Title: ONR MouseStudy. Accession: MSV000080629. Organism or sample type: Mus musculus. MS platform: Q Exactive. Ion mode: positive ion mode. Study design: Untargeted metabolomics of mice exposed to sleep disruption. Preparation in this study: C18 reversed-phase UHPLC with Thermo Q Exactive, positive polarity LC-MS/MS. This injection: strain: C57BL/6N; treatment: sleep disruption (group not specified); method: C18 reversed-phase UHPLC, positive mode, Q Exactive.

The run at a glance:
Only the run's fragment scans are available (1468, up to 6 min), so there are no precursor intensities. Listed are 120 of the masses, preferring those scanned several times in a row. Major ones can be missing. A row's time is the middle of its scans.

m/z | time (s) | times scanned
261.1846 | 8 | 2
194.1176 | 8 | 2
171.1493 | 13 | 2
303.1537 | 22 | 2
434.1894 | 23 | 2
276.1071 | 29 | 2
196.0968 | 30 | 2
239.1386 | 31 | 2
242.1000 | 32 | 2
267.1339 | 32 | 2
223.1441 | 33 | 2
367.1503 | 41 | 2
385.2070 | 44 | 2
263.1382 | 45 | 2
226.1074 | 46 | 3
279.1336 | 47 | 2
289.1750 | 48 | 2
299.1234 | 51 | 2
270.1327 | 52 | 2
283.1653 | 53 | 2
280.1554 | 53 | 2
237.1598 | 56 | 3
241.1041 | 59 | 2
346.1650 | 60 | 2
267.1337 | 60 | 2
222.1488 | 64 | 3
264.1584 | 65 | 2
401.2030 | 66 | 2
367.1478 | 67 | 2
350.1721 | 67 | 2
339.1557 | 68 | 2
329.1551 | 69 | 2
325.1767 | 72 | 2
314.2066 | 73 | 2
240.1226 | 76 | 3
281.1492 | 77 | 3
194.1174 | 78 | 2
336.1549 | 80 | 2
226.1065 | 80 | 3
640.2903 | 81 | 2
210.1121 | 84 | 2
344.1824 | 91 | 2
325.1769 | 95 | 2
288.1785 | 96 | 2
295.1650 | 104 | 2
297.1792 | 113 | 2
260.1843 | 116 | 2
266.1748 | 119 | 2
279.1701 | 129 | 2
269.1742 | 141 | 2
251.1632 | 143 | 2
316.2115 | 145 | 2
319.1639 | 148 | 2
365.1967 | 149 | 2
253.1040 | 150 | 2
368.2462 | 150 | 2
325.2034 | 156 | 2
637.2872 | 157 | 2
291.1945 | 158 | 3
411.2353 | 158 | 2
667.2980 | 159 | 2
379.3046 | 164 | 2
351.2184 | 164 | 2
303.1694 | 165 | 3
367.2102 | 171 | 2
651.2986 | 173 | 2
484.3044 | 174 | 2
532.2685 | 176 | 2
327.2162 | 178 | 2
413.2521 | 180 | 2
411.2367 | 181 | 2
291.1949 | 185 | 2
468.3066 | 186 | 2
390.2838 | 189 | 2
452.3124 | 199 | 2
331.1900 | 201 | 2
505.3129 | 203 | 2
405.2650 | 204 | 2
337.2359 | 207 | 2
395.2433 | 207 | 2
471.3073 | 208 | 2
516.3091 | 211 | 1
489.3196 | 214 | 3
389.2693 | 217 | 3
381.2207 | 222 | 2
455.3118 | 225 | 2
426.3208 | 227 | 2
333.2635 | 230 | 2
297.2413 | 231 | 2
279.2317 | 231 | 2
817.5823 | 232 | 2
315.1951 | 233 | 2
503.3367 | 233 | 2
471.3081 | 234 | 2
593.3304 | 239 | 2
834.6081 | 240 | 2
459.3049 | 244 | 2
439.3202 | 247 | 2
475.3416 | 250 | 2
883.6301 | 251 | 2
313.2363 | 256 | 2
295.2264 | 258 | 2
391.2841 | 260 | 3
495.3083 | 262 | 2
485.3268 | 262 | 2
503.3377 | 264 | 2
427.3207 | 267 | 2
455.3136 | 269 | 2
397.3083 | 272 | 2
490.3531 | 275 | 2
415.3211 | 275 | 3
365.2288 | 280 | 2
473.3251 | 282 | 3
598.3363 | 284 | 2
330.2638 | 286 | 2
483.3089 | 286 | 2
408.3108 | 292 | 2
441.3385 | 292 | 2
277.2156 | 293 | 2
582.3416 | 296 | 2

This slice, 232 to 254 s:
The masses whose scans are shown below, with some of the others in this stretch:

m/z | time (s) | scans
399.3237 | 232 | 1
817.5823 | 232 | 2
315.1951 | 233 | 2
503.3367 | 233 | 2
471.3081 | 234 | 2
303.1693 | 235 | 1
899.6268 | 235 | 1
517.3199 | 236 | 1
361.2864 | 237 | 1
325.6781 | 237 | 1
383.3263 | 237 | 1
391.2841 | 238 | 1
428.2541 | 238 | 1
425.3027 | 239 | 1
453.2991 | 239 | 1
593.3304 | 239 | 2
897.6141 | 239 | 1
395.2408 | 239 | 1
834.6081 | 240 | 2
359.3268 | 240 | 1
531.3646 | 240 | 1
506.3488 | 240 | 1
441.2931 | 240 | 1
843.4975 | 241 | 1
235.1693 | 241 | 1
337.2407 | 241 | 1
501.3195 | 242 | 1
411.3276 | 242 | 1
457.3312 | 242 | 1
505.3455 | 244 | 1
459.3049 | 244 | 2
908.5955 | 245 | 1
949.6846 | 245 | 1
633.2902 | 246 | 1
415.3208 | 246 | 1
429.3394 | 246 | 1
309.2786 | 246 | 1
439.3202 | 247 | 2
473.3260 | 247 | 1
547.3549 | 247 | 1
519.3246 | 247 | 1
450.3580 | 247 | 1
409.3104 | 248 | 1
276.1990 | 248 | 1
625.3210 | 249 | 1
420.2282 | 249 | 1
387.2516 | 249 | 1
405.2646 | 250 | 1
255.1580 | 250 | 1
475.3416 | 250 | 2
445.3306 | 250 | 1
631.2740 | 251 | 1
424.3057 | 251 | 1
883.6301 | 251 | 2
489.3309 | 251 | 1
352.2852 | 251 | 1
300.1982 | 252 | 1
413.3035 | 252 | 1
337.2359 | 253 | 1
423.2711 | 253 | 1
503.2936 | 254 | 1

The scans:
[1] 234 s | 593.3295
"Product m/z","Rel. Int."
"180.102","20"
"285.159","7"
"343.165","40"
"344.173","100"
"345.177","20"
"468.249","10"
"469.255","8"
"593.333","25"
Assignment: Tentatively Urobilinogen, CCC1=C(C)C(Cc2[nH]c(Cc3[nH]c(CC4NC(=O)C(C)=C4CC)c(C)c3CCC(=O)O)c(CCC(=O)O)c2C)NC1=O (C33H44N4O6, [M+H]+).
Fragment ions:
- m/z 180.102 C10H14NO2+
- m/z 285.159 C17H21N2O2+
- m/z 343.165 C19H23N2O4+
- m/z 344.173 C19H24N2O4+•
- m/z 468.249 C26H34N3O5+
- m/z 593.333 C33H45N4O6+ precursor
Ranked candidates for C33H44N4O6 [M+H]+:
- Urobilinogen, CCC1=C(C)C(Cc2[nH]c(Cc3[nH]c(CC4NC(=O)C(C)=C4CC)c(C)c3CCC(=O)O)c(CCC(=O)O)c2C)NC1=O 59%
- CCC=C(C)C(Cc1[nH]c(C=C2N=C(CC3NC(=O)C(C)=C3CC)C(C)=C2CCC(=O)O)c(CCC(=O)O)c1C)NC=O 5%
- none of these 36%

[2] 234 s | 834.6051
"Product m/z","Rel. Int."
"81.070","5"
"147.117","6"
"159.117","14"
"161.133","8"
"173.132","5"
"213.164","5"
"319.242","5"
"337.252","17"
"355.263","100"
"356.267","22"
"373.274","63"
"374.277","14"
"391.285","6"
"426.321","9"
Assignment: Ion formula probably C48H84NO10+.
Fragment ions:
- m/z 81.070 C6H9+
- m/z 147.117 C11H15+
- m/z 159.117 C12H15+
- m/z 161.133 C12H17+
- m/z 173.132 C13H17+
- m/z 213.164 C16H21+
- m/z 319.242 C24H31+
- m/z 337.252 C24H33O+
- m/z 355.263 C24H35O2+
- m/z 373.274 C24H37O3+
- m/z 391.285 C24H39O4+
- m/z 426.321 C24H44NO5+

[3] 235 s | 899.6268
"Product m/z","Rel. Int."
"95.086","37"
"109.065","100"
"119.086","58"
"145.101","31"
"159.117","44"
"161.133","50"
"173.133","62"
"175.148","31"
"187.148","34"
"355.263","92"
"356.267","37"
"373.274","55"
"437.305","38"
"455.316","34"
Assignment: Small ions: 173.133 C13H17+, 161.133 C12H17+, 159.117 C12H15+, 145.101 C11H13+, 119.086 C9H11+, 109.065 C7H9O+, 95.086 C7H11+.

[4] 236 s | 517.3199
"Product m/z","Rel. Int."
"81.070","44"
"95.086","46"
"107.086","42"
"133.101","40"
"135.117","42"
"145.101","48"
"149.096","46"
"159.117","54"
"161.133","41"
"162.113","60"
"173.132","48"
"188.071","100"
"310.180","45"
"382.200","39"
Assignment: Small ions: 173.132 C13H17+, 162.113 C7H16NO3+, 161.133 C12H17+, 159.117 C12H15+, 149.096 C10H13O+, 145.101 C11H13+, 135.117 C10H15+, 107.086 C8H11+, 95.086 C7H11+, 81.070 C6H9+.

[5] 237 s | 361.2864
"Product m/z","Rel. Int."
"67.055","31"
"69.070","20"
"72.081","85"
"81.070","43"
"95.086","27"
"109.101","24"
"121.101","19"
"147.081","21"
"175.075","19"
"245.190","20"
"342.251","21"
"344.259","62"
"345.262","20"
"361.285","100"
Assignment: Ion formula probably C22H37N2O2+.
Fragment ions:
- m/z 67.055 C5H7+
- m/z 69.070 C5H9+
- m/z 72.081 C4H10N+
- m/z 81.070 C6H9+
- m/z 95.086 C7H11+
- m/z 109.101 C8H13+
- m/z 147.081 C10H11O+
- m/z 175.075 C11H11O2+
- m/z 245.190 C17H25O+
- m/z 344.259 C22H34NO2+
- m/z 361.285 C22H37N2O2+ precursor

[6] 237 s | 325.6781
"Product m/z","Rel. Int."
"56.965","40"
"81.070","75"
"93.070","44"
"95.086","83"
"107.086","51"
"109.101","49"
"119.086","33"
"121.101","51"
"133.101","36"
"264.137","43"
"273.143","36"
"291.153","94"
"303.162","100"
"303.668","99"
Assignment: Small ions: 119.086 C9H11+, 109.101 C8H13+, 107.086 C8H11+, 95.086 C7H11+, 93.070 C7H9+, 81.070 C6H9+.

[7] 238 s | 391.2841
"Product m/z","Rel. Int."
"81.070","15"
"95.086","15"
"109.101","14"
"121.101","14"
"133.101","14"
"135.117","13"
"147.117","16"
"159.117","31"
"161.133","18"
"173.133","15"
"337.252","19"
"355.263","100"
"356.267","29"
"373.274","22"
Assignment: Likely cholic acid, CC(CCC(=O)O)C1CCC2C3C(O)CC4CC(O)CCC4(C)C3CC(O)C12C or a close isomer (C24H40O5, [M+H-H2O]+).
Fragment ions:
- m/z 81.070 C6H9+
- m/z 95.086 C7H11+
- m/z 109.101 C8H13+
- m/z 135.117 C10H15+
- m/z 147.117 C11H15+
- m/z 159.117 C12H15+
- m/z 161.133 C12H17+
- m/z 173.133 C13H17+
- m/z 337.252 C24H33O+
- m/z 355.263 C24H35O2+
- m/z 373.274 C24H37O3+
Ranked candidates:
- cholic acid, CC(CCC(=O)O)C1CCC2C3C(O)CC4CC(O)CCC4(C)C3CC(O)C12C as [M+H-H2O]+ 35%
- CC(CCC(=O)O)C1CCC2C3CCC4CC(O)CCC4(C)C34OC4CC12C as [M+H]+ 4%
- 3beta-Hydroxy-11-oxo-5beta-cholan-24-oic Acid, CC(CCC(=O)O)C1CCC2C3CCC4CC(O)CCC4(C)C3C(=O)CC12C as [M+H]+ 4%
- CC(CCC(=O)O)C1CCC2C3C(O)CC4CC(O)CCC4(C)C3C(O)CC12C as [M+H-H2O]+ 4%
- 3alpha,12alpha,15alpha-Trihydroxy-5beta-cholan-24-oic Acid, CC(CCC(=O)O)C1CC(O)C2C3CCC4CC(O)CCC4(C)C3CC(O)C12C as [M+H-H2O]+ 4%
- none of these 49%

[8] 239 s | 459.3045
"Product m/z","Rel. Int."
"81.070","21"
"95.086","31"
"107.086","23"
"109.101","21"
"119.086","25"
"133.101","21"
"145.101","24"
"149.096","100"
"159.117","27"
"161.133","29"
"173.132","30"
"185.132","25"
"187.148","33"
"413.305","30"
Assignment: Small ions: 173.132 C13H17+, 161.133 C12H17+, 159.117 C12H15+, 149.096 C10H13O+, 145.101 C11H13+, 119.086 C9H11+, 109.101 C8H13+, 107.086 C8H11+, 95.086 C7H11+, 81.070 C6H9+. Tentative formulas, best first: C23H43N2O7+, score 0.35.

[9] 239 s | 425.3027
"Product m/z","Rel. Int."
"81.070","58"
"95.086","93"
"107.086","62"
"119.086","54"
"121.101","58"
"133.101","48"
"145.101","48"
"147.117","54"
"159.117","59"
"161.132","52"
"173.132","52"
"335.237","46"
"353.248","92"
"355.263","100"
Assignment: Ion formula probably C28H41O3+.
Fragment ions:
- m/z 81.070 C6H9+
- m/z 95.086 C7H11+
- m/z 107.086 C8H11+
- m/z 119.086 C9H11+
- m/z 145.101 C11H13+
- m/z 147.117 C11H15+
- m/z 159.117 C12H15+
- m/z 161.132 C12H17+
- m/z 173.132 C13H17+
- m/z 335.237 C24H31O+
- m/z 353.248 C24H33O2+
- m/z 355.263 C24H35O2+
Ranked candidates for C28H44O5 [M+H-2H2O]+:
- CC(CCC(=O)OCC=CCO)C1CCC2C3CC(=O)C4CC(O)CCC4(C)C3CCC12C 13%
- CC(CCC(=O)OCC#CCO)C1CCC2C3C(O)CC4CC(O)CCC4(C)C3CCC12C (in silico) 3%
- none of these 84%

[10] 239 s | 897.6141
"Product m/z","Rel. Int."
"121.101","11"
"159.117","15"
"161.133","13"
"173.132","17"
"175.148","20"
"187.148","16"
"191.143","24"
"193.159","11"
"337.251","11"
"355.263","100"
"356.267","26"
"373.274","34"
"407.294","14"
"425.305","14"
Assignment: Small ions: 173.132 C13H17+, 161.133 C12H17+, 159.117 C12H15+.

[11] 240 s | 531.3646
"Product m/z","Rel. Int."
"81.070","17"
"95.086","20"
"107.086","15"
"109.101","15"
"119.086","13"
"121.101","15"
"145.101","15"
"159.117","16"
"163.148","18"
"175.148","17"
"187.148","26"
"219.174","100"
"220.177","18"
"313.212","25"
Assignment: C30H52NaO6+; most likely C30H52O6 as [M+Na]+. No structure assigned.
Fragment ions:
- m/z 81.070 C6H9+
- m/z 95.086 C7H11+
- m/z 107.086 C8H11+
- m/z 109.101 C8H13+
- m/z 119.086 C9H11+
- m/z 145.101 C11H13+
- m/z 159.117 C12H15+
- m/z 163.148 C12H19+
- m/z 175.148 C13H19+
- m/z 187.148 C14H19+
- m/z 219.174 C15H23O+

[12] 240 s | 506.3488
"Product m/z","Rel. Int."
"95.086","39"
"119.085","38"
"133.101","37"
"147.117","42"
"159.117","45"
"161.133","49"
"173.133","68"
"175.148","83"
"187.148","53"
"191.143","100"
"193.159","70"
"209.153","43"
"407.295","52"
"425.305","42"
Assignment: C29H48NO6+; most likely C29H44O6 as [M+NH4]+. No structure assigned. This scan alone may not settle the call.
Fragment ions:
- m/z 95.086 C7H11+
- m/z 119.085 C9H11+
- m/z 147.117 C11H15+
- m/z 159.117 C12H15+
- m/z 161.133 C12H17+
- m/z 173.133 C13H17+
- m/z 175.148 C13H19+
- m/z 187.148 C14H19+
- m/z 191.143 C13H19O+
- m/z 193.159 C13H21O+
- m/z 209.153 C13H21O2+
- m/z 407.295 C28H39O2+
- m/z 425.305 C28H41O3+

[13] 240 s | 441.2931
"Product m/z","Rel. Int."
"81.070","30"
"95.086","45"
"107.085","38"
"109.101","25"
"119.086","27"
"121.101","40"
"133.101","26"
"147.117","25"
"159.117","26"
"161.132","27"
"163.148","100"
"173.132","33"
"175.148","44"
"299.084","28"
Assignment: Small ions: 173.132 C13H17+, 163.148 C12H19+, 161.132 C12H17+, 159.117 C12H15+, 147.117 C11H15+, 119.086 C9H11+, 109.101 C8H13+, 107.085 C8H11+, 95.086 C7H11+, 81.070 C6H9+.

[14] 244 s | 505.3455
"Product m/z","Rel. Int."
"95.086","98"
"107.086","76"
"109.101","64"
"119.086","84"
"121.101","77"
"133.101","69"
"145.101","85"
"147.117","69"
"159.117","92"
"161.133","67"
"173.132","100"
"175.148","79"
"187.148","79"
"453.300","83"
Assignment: Small ions: 173.132 C13H17+, 161.133 C12H17+, 159.117 C12H15+, 147.117 C11H15+, 145.101 C11H13+, 119.086 C9H11+, 109.101 C8H13+, 107.086 C8H11+, 95.086 C7H11+. Tentative formulas, best first: C37H45O+, score 0.22; C29H49N2O3S+, score 0.14.

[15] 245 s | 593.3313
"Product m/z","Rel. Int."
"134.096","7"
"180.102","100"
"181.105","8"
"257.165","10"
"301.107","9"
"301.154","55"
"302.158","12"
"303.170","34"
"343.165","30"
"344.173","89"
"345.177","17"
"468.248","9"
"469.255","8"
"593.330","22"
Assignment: Tentatively Urobilinogen, CCC1=C(C)C(Cc2[nH]c(Cc3[nH]c(CC4NC(=O)C(C)=C4CC)c(C)c3CCC(=O)O)c(CCC(=O)O)c2C)NC1=O (C33H44N4O6, [M+H]+).
Fragment ions:
- m/z 134.096 C9H12N+
- m/z 180.102 C10H14NO2+
- m/z 257.165 C16H21N2O+
- m/z 301.154 C17H21N2O3+
- m/z 303.170 C17H23N2O3+
- m/z 343.165 C19H23N2O4+
- m/z 344.173 C19H24N2O4+•
- m/z 468.248 C26H34N3O5+
- m/z 593.330 C33H45N4O6+ precursor
Ranked candidates for C33H44N4O6 [M+H]+:
- Urobilinogen, CCC1=C(C)C(Cc2[nH]c(Cc3[nH]c(CC4NC(=O)C(C)=C4CC)c(C)c3CCC(=O)O)c(CCC(=O)O)c2C)NC1=O 56%
- CCC=C(C)C(Cc1[nH]c(C=C2N=C(CC3NC(=O)C(C)=C3CC)C(C)=C2CCC(=O)O)c(CCC(=O)O)c1C)NC=O 5%
- none of these 39%

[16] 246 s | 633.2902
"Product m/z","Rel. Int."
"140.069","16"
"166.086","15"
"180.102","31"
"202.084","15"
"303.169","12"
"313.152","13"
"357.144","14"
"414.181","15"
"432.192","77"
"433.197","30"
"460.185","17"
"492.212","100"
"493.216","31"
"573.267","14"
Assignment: Unknown.

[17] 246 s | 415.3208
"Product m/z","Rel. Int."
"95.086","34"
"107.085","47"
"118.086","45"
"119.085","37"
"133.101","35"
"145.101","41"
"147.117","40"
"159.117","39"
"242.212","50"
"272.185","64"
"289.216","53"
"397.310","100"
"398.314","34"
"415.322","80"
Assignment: Ion formula probably C27H43O3+.
Fragment ions:
- m/z 95.086 C7H11+
- m/z 107.085 C8H11+
- m/z 119.085 C9H11+
- m/z 145.101 C11H13+
- m/z 147.117 C11H15+
- m/z 159.117 C12H15+
- m/z 289.216 C19H29O2+
- m/z 397.310 C27H41O2+
- m/z 415.322 C27H43O3+ precursor

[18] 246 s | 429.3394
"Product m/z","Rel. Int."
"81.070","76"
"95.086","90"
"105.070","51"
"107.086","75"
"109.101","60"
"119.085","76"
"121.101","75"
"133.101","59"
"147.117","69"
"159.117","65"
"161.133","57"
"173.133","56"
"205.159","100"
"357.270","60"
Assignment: Small ions: 173.133 C13H17+, 161.133 C12H17+, 159.117 C12H15+, 147.117 C11H15+, 119.085 C9H11+, 109.101 C8H13+, 107.086 C8H11+, 105.070 C8H9+, 95.086 C7H11+, 81.070 C6H9+. Tentative formulas, best first: C25H49O3S+, score 0.32.

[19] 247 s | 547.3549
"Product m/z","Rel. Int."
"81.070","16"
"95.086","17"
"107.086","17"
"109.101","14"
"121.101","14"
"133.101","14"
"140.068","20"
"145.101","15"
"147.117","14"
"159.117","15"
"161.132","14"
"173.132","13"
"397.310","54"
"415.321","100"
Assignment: Small ions: 173.132 C13H17+, 161.132 C12H17+, 159.117 C12H15+, 147.117 C11H15+, 145.101 C11H13+, 109.101 C8H13+, 107.086 C8H11+, 95.086 C7H11+, 81.070 C6H9+. Tentative formulas, best first: C31H51N2O4S+, score 0.16.

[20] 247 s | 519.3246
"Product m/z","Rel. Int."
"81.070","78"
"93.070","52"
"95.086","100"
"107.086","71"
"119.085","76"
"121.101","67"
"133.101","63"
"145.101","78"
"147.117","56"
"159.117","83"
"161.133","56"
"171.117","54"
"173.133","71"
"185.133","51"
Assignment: Small ions: 173.133 C13H17+, 171.117 C13H15+, 161.133 C12H17+, 159.117 C12H15+, 147.117 C11H15+, 145.101 C11H13+, 119.085 C9H11+, 107.086 C8H11+, 95.086 C7H11+, 93.070 C7H9+, 81.070 C6H9+. Tentative formulas, best first: C37H43O2+, score 0.36; C29H47N2O4S+, score 0.34.

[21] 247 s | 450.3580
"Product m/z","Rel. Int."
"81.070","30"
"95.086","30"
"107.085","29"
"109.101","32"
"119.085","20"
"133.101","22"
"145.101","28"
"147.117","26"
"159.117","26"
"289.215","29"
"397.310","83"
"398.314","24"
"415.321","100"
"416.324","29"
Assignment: C27H48NO4+; most likely C27H44O4 as [M+NH4]+. No structure assigned.
Fragment ions:
- m/z 81.070 C6H9+
- m/z 95.086 C7H11+
- m/z 107.085 C8H11+
- m/z 109.101 C8H13+
- m/z 119.085 C9H11+
- m/z 145.101 C11H13+
- m/z 147.117 C11H15+
- m/z 159.117 C12H15+
- m/z 289.215 C19H29O2+
- m/z 397.310 C27H41O2+
- m/z 415.321 C27H43O3+
Ranked candidates for C27H44O4 [M+NH4]+:
- 3beta,7alpha-Dihydroxy-5-cholestenoate, CC(CCCC(C)C1CCC2C3C(O)C=C4CC(O)CCC4(C)C3CCC12C)C(=O)O 17%
- CC(CCCC(C)C1CCC2C3=CCC4CC(O)CCC4(C)C3CC(O)C21C)C(=O)O (in silico) 3%
- none of these 80%

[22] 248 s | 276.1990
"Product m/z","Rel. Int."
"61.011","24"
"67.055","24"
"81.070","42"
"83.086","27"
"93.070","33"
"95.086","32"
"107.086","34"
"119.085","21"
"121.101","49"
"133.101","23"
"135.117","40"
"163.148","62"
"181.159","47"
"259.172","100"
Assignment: Ion formula probably C14H30NO2S+.
Fragment ions:
- m/z 61.011 C2H5S+
- m/z 67.055 C5H7+
- m/z 81.070 C6H9+
- m/z 83.086 C6H11+
- m/z 93.070 C7H9+
- m/z 95.086 C7H11+
- m/z 107.086 C8H11+
- m/z 119.085 C9H11+
- m/z 135.117 C10H15+
- m/z 163.148 C12H19+
- m/z 181.159 C12H21O+
- m/z 259.172 C14H27O2S+

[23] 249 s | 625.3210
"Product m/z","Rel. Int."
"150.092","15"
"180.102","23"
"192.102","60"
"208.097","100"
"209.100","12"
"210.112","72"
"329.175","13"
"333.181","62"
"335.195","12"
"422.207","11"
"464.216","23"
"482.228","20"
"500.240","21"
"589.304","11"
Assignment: C33H45N4O8+; most likely C33H44N4O8 as [M+H]+. No structure assigned. Likely class: Tetrapyrroles and derivatives. This scan alone may not settle the call.
Fragment ions:
- m/z 150.092 C9H12NO+
- m/z 180.102 C10H14NO2+
- m/z 192.102 C11H14NO2+
- m/z 208.097 C11H14NO3+
- m/z 210.112 C11H16NO3+
- m/z 333.181 C18H25N2O4+
- m/z 335.195 C18H27N2O4+
- m/z 422.207 C24H28N3O4+
- m/z 464.216 C26H30N3O5+
- m/z 482.228 C26H32N3O6+
- m/z 500.240 C26H34N3O7+
- m/z 589.304 C33H41N4O6+

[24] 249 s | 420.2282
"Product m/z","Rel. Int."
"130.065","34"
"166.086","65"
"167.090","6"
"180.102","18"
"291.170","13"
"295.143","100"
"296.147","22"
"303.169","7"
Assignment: Ion formula probably C25H30N3O3+.
Fragment ions:
- m/z 130.065 C9H8N+
- m/z 166.086 C9H12NO2+
- m/z 180.102 C10H14NO2+
- m/z 291.170 C16H23N2O3+
- m/z 295.143 C18H19N2O2+
- m/z 303.169 C17H23N2O3+

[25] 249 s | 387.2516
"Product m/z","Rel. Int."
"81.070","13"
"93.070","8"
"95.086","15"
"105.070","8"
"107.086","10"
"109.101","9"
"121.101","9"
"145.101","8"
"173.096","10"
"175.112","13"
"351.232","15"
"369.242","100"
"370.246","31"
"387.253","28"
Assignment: Ion formula C24H35O4+; adduct and structure open. Likely class: Steroids and steroid derivatives.
Fragment ions:
- m/z 81.070 C6H9+
- m/z 93.070 C7H9+
- m/z 95.086 C7H11+
- m/z 105.070 C8H9+
- m/z 107.086 C8H11+
- m/z 109.101 C8H13+
- m/z 145.101 C11H13+
- m/z 173.096 C12H13O+
- m/z 175.112 C12H15O+
- m/z 351.232 C24H31O2+
- m/z 369.242 C24H33O3+
- m/z 387.253 C24H35O4+ precursor

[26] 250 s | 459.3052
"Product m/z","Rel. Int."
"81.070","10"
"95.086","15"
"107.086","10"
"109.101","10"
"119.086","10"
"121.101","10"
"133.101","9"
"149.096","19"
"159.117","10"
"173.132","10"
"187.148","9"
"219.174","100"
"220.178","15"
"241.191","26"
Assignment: Small ions: 173.132 C13H17+, 159.117 C12H15+, 149.096 C10H13O+, 119.086 C9H11+, 109.101 C8H13+, 107.086 C8H11+, 95.086 C7H11+, 81.070 C6H9+. Tentative formulas, best first: C23H43N2O7+, score 0.25.

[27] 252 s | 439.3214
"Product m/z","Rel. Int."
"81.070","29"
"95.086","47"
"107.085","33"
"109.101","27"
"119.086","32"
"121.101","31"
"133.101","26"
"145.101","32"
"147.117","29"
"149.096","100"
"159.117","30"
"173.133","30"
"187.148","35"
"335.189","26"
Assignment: Small ions: 173.133 C13H17+, 159.117 C12H15+, 149.096 C10H13O+, 147.117 C11H15+, 145.101 C11H13+, 119.086 C9H11+, 109.101 C8H13+, 107.085 C8H11+, 95.086 C7H11+, 81.070 C6H9+.

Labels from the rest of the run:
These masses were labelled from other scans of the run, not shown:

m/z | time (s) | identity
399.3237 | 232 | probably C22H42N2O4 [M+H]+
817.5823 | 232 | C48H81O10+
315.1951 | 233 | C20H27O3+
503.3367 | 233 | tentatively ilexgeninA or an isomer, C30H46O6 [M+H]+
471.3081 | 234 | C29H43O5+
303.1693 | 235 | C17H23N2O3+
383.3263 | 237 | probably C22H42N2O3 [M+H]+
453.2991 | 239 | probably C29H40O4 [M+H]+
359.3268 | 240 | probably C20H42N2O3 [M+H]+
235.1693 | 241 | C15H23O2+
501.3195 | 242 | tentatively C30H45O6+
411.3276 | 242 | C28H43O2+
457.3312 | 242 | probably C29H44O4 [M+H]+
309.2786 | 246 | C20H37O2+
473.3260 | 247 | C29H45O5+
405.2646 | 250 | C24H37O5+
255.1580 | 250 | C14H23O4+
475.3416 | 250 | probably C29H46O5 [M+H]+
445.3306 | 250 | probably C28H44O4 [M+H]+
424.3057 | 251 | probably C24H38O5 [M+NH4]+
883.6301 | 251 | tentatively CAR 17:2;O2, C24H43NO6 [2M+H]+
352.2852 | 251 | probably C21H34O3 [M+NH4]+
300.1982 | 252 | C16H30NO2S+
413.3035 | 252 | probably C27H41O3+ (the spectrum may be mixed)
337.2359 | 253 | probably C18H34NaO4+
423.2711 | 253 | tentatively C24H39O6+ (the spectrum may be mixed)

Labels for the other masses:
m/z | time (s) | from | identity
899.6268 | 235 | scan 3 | unlabelled
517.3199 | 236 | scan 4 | unlabelled
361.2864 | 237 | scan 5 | tentatively C22H37N2O2+
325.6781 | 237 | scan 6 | unlabelled
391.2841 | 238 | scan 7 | likely cholic acid or an isomer, C24H40O5 [M+H-H2O]+
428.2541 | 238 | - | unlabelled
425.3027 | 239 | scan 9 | tentatively C28H41O3+
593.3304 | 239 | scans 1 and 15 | tentatively Urobilinogen, C33H44N4O6 [M+H]+
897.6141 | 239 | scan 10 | unlabelled
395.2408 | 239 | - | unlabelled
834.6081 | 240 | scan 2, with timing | probably [2M+NH4]+ of the molecule that gives 391.2841 (likely cholic acid or an isomer)
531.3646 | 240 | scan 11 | probably C30H52O6 [M+Na]+
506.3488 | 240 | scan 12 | probably C29H44O6 [M+NH4]+
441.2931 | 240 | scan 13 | unlabelled
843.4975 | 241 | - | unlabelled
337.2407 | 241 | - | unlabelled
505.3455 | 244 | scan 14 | unlabelled
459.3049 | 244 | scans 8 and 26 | unlabelled
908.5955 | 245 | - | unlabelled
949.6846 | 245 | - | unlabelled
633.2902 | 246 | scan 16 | unlabelled
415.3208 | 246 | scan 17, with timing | probably [M+H-H2O]+ of the molecule that gives 450.3580 (C27H44O4)
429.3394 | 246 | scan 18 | unlabelled
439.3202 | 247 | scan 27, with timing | probably [M+H-H2O]+ of the molecule that gives 457.3312 (C29H44O4)
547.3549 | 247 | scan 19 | unlabelled
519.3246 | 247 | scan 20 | unlabelled
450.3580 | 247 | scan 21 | probably C27H44O4 [M+NH4]+
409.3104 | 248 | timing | probably [M+H-2H2O]+ of the molecule that gives 445.3306 (C28H44O4)
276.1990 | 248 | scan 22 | tentatively C14H30NO2S+
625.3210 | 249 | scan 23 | probably C33H44N4O8 [M+H]+
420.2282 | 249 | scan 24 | tentatively C25H30N3O3+
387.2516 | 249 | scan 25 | C24H35O4+
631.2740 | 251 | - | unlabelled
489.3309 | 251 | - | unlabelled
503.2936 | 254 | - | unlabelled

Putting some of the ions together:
- At 238 s, 2 masses probably come from one molecule, likely cholic acid or an isomer (C24H40O5): 391.2841 [M+H-H2O]+ and 834.6081 [2M+NH4]+.
- At 242 s, 2 masses probably come from one molecule, C29H44O4: 457.3312 [M+H]+ and 439.3202 [M+H-H2O]+.
- At 247 s, 2 masses probably come from one molecule, C27H44O4: 450.3580 [M+NH4]+ and 415.3208 [M+H-H2O]+.
- At 250 s, 2 masses probably come from one molecule, C28H44O4: 445.3306 [M+H]+ and 409.3104 [M+H-2H2O]+.